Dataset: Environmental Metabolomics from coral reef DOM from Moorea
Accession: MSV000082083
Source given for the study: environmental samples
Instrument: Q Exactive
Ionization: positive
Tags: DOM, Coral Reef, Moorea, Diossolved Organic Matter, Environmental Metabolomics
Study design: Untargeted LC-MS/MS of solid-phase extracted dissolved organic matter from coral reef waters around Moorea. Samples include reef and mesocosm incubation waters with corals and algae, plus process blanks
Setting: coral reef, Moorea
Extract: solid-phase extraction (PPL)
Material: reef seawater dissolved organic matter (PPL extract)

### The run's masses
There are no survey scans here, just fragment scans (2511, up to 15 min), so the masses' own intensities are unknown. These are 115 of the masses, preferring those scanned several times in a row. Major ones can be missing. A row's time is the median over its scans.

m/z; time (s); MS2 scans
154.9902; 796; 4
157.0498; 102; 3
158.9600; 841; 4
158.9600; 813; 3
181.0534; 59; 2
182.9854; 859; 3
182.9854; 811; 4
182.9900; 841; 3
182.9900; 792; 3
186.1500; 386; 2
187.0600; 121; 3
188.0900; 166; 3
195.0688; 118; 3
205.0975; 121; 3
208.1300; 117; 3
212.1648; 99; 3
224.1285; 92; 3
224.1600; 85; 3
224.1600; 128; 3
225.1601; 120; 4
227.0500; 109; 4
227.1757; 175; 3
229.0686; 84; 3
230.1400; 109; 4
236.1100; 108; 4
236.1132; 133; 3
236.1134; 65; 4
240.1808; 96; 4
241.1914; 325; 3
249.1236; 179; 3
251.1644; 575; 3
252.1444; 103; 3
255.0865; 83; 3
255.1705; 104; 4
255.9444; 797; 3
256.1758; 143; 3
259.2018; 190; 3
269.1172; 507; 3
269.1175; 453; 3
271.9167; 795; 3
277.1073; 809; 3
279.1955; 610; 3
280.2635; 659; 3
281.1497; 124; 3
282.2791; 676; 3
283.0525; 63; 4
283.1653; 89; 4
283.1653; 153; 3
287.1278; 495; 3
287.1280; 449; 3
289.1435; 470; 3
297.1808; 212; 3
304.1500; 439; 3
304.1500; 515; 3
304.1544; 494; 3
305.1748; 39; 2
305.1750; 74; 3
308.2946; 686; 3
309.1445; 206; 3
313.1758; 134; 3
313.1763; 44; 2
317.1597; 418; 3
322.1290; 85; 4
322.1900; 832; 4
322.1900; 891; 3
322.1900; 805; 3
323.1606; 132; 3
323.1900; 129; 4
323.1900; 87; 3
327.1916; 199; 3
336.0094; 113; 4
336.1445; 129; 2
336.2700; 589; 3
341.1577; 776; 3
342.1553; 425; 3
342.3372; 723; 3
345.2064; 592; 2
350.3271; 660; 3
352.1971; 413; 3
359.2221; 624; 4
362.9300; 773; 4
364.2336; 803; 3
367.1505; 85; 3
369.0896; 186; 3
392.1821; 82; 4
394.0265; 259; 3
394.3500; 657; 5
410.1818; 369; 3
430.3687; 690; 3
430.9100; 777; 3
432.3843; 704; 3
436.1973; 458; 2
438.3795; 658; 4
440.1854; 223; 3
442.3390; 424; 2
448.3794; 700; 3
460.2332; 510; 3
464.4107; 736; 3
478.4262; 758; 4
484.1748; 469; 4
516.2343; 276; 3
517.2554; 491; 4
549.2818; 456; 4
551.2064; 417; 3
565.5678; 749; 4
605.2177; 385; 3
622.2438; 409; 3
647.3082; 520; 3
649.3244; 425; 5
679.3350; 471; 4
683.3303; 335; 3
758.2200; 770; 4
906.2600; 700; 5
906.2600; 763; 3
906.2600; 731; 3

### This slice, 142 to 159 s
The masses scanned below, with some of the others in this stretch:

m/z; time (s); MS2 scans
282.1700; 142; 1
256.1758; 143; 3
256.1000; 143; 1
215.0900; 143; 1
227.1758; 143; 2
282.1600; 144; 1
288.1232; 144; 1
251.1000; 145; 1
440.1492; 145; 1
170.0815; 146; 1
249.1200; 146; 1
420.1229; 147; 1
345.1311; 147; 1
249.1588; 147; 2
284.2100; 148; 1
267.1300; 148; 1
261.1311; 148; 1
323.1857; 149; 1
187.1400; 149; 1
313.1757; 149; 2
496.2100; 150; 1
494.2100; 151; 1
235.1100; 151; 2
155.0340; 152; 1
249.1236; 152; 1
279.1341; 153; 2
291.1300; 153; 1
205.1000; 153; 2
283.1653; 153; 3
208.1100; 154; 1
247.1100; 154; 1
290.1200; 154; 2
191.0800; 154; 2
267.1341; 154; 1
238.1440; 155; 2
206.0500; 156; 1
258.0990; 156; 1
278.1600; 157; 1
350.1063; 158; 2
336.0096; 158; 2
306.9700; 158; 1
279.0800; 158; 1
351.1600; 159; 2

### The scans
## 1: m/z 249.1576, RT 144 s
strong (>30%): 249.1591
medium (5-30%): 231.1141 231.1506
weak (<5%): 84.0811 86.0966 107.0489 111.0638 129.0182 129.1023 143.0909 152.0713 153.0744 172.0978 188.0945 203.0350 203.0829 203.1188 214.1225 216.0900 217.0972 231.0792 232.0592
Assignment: Ion formula C12H22N2NaO2+; adduct and structure open. Another ion of the same compound would help confirm this.

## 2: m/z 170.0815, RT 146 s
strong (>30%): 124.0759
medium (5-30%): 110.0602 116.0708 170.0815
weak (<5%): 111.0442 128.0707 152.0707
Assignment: Ion formula C8H12NO3+; adduct and structure open.

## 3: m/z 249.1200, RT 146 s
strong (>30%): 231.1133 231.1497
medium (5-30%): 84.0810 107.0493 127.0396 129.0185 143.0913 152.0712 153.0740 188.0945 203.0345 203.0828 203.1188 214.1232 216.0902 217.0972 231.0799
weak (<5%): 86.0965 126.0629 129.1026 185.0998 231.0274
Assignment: Small ions: 152.0712 C8H10NO2+, 127.0396 C6H7O3+, 107.0493 C7H7O+, 84.0810 C5H10N+.

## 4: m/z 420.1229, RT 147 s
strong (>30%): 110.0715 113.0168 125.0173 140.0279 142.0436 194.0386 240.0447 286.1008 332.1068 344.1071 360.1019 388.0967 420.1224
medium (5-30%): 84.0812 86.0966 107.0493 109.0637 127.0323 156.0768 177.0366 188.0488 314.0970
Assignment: Mass differences fit CH4O to 388.0967, C2H4O2 to 360.1019. Ranked ion formulas (unconfirmed): C19H22N3O6S+ 0.81. The first would be C19H21N3O6S as [M+H]+. If C19H22N3O6S+: peaks explained: 360.1019 C17H18N3O4S+, 344.1071 C17H18N3O3S+.

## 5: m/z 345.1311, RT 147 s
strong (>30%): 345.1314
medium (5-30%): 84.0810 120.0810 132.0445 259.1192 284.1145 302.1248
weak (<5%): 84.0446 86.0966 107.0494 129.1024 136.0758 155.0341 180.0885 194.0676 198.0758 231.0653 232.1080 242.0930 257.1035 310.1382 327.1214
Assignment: Mass differences fit H2O to 327.1214, HNCO to 302.1248. Ranked ion formulas (unconfirmed): C15H17N6O4+ 0.67. The first would be C15H16N6O4 as [M+H]+. If C15H17N6O4+: fragments: 302.1248 C14H16N5O3+, 120.0810 C8H10N+.

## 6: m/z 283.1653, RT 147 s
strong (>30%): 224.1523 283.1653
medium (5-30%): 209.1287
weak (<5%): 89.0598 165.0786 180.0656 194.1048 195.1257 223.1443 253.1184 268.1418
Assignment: Best ion formula, uncertain: C14H23N2O4+.

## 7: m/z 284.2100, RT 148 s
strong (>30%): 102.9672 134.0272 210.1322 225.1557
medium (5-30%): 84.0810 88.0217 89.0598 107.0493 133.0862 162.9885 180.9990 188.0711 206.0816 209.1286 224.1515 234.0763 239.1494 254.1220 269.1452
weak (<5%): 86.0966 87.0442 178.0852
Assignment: Small ions: 84.0810 C5H10N+.

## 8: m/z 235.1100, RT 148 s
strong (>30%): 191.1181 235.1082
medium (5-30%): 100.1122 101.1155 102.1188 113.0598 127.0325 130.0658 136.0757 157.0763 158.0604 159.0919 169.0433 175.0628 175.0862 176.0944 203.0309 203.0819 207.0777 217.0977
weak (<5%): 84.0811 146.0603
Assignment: Likely formula C12H14N2O3 ([M+H]+, ion C12H15N2O3+).

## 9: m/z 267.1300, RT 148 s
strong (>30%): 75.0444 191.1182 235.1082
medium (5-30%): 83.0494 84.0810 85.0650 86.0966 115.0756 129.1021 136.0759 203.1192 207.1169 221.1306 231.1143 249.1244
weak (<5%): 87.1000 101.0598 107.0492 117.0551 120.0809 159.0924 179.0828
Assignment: Small ions: 115.0756 C6H11O2+, 86.0966 C5H12N+, 85.0650 C5H9O+, 83.0494 C5H7O+, 75.0444 C3H7O2+.

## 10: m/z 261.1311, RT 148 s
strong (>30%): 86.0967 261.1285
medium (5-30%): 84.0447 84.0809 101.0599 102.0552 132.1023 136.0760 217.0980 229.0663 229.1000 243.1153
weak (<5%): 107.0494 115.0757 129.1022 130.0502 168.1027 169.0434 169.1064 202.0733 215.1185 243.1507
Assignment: Small ions: 132.1023 C6H14NO2+, 102.0552 C4H8NO2+, 86.0967 C5H12N+, 84.0809 C5H10N+, 84.0447 C4H6NO+.

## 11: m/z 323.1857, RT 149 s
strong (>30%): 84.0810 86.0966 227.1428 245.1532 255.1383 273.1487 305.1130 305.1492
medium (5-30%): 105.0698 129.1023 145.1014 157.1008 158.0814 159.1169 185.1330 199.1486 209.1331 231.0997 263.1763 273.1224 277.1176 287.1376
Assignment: Small ions: 159.1169 C12H15+, 157.1008 C12H13+, 145.1014 C11H13+, 86.0966 C5H12N+, 84.0810 C5H10N+.

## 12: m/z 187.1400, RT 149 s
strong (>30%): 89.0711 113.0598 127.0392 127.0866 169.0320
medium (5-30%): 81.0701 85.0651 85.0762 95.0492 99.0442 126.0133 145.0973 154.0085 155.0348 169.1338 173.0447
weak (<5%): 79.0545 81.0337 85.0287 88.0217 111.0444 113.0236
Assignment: Not annotated.

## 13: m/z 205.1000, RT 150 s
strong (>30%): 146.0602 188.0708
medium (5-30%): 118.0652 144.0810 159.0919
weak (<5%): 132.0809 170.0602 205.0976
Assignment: Not annotated.

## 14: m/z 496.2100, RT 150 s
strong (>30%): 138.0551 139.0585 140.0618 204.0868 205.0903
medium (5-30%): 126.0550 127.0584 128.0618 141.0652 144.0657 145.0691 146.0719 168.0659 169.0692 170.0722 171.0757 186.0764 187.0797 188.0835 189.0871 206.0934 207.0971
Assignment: Small ions: 168.0659 C8H10NO3+, 144.0657 C6H10NO3+, 138.0551 C7H8NO2+, 126.0550 C6H8NO2+.

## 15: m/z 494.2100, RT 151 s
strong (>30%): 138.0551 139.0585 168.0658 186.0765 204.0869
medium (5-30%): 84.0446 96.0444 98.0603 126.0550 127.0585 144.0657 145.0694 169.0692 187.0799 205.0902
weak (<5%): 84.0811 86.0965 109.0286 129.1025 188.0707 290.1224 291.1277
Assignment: Small ions: 168.0658 C8H10NO3+, 144.0657 C6H10NO3+, 138.0551 C7H8NO2+, 126.0550 C6H8NO2+, 84.0446 C4H6NO+.

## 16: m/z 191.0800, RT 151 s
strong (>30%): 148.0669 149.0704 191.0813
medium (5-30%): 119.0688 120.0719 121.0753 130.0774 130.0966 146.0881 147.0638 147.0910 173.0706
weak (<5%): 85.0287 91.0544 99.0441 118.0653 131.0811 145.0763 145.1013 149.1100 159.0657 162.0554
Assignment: Mass differences fit H2O to 173.0706, C2H2O to 149.0704, CO2 to 147.0910. Likely formula C10H10N2O2 ([M+H]+, ion C10H11N2O2+).

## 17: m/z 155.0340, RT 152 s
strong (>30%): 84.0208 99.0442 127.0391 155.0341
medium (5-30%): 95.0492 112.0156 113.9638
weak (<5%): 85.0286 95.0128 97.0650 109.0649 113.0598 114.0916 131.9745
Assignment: Likely formula C7H6O4 ([M+H]+, ion C7H7O4+).
Ranked candidates for C7H6O4 [M+H]+: 2-(3-methoxy-5-oxofuran-2-ylidene)acetaldehyde, COC1=CC(=O)OC1=CC=O: 0.07 | COc1cc(C=O)oc1C=O (in silico): 0.07 | 5-methoxy-4-oxopyran-2-carbaldehyde, COc1coc(C=O)cc1=O: 0.06 | not listed: 0.80

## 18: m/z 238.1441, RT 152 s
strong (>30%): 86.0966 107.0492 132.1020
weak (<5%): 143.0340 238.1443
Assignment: Likely formula C13H19NO3 ([M+H]+, ion C13H20NO3+).

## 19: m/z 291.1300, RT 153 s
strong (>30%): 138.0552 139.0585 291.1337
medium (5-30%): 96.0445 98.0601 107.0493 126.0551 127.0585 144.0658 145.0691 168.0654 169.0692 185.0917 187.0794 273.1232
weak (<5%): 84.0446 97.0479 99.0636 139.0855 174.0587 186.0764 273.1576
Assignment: Likely formula C10H18N4O6 ([M+H]+, ion C10H19N4O6+).
Ranked candidates for C10H18N4O6 [M+H]+: 2-Azidoethyl 2-Acetamido-2-deoxy-glucopyranoside, CC(=O)NC1C(OCCN=[N+]=[N-])OC(CO)C(O)C1O: 0.10 | not listed: 0.90

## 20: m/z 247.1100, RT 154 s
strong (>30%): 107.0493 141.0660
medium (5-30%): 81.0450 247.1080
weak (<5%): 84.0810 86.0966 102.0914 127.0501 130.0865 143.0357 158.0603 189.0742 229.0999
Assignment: Assigned product ions: 158.0603 C10H8NO+, 141.0660 C6H9N2O2+, 107.0493 C7H7O+, 81.0450 C4H5N2+. Likely formula C13H14N2O3 ([M+H]+, ion C13H15N2O3+).

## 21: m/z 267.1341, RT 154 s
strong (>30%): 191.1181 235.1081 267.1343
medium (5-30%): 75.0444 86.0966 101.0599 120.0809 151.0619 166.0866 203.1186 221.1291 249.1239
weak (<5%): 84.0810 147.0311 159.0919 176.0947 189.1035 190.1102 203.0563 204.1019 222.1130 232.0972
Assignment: Ion formula C13H19N2O4+; adduct and structure open.

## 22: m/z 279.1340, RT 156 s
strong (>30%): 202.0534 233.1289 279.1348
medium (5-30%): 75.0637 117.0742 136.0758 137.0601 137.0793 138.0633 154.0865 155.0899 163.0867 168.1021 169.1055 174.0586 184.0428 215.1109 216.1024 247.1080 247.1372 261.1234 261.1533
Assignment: Mass differences fit H2O to 261.1234, CH4O to 247.1080, CH2O2 to 233.1289. Best ion formula, uncertain: C14H19N2O4+. This scan alone may not settle the call.

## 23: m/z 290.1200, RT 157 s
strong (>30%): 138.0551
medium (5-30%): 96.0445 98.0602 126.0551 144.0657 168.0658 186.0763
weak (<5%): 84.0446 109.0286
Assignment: Small ions: 138.0551 C7H8NO2+, 126.0551 C6H8NO2+, 98.0602 C5H8NO+, 96.0445 C5H6NO+.

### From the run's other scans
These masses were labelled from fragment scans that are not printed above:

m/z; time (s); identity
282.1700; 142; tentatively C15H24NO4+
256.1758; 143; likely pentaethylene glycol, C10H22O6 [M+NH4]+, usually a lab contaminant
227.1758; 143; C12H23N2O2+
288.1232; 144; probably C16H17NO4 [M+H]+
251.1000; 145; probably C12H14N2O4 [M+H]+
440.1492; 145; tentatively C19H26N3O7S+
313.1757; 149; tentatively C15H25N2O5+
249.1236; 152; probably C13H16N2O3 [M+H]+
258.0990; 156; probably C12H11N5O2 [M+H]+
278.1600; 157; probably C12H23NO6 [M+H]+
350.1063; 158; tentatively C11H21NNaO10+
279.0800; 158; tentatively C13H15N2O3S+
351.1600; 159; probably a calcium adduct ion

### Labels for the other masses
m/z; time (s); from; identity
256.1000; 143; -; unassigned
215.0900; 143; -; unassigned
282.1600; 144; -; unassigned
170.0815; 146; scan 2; C8H12NO3+
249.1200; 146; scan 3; unassigned
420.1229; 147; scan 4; unassigned
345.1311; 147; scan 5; unassigned
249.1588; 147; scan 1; probably C12H22N2NaO2+
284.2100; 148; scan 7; unassigned
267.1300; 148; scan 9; unassigned
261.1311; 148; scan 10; unassigned
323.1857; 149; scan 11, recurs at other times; unassigned (perhaps background, or a peak's tail)
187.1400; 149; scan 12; unassigned
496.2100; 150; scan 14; unassigned
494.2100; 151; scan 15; unassigned
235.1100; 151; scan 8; probably C12H14N2O3 [M+H]+
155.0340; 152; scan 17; probably C7H6O4 [M+H]+
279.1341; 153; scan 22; tentatively C14H19N2O4+
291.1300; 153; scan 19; probably C10H18N4O6 [M+H]+
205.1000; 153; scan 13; unassigned
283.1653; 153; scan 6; tentatively C14H23N2O4+
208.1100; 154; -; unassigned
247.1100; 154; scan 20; probably C13H14N2O3 [M+H]+
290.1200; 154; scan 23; unassigned
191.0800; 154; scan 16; probably C10H10N2O2 [M+H]+
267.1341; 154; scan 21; C13H19N2O4+
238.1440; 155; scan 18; probably C13H19NO3 [M+H]+
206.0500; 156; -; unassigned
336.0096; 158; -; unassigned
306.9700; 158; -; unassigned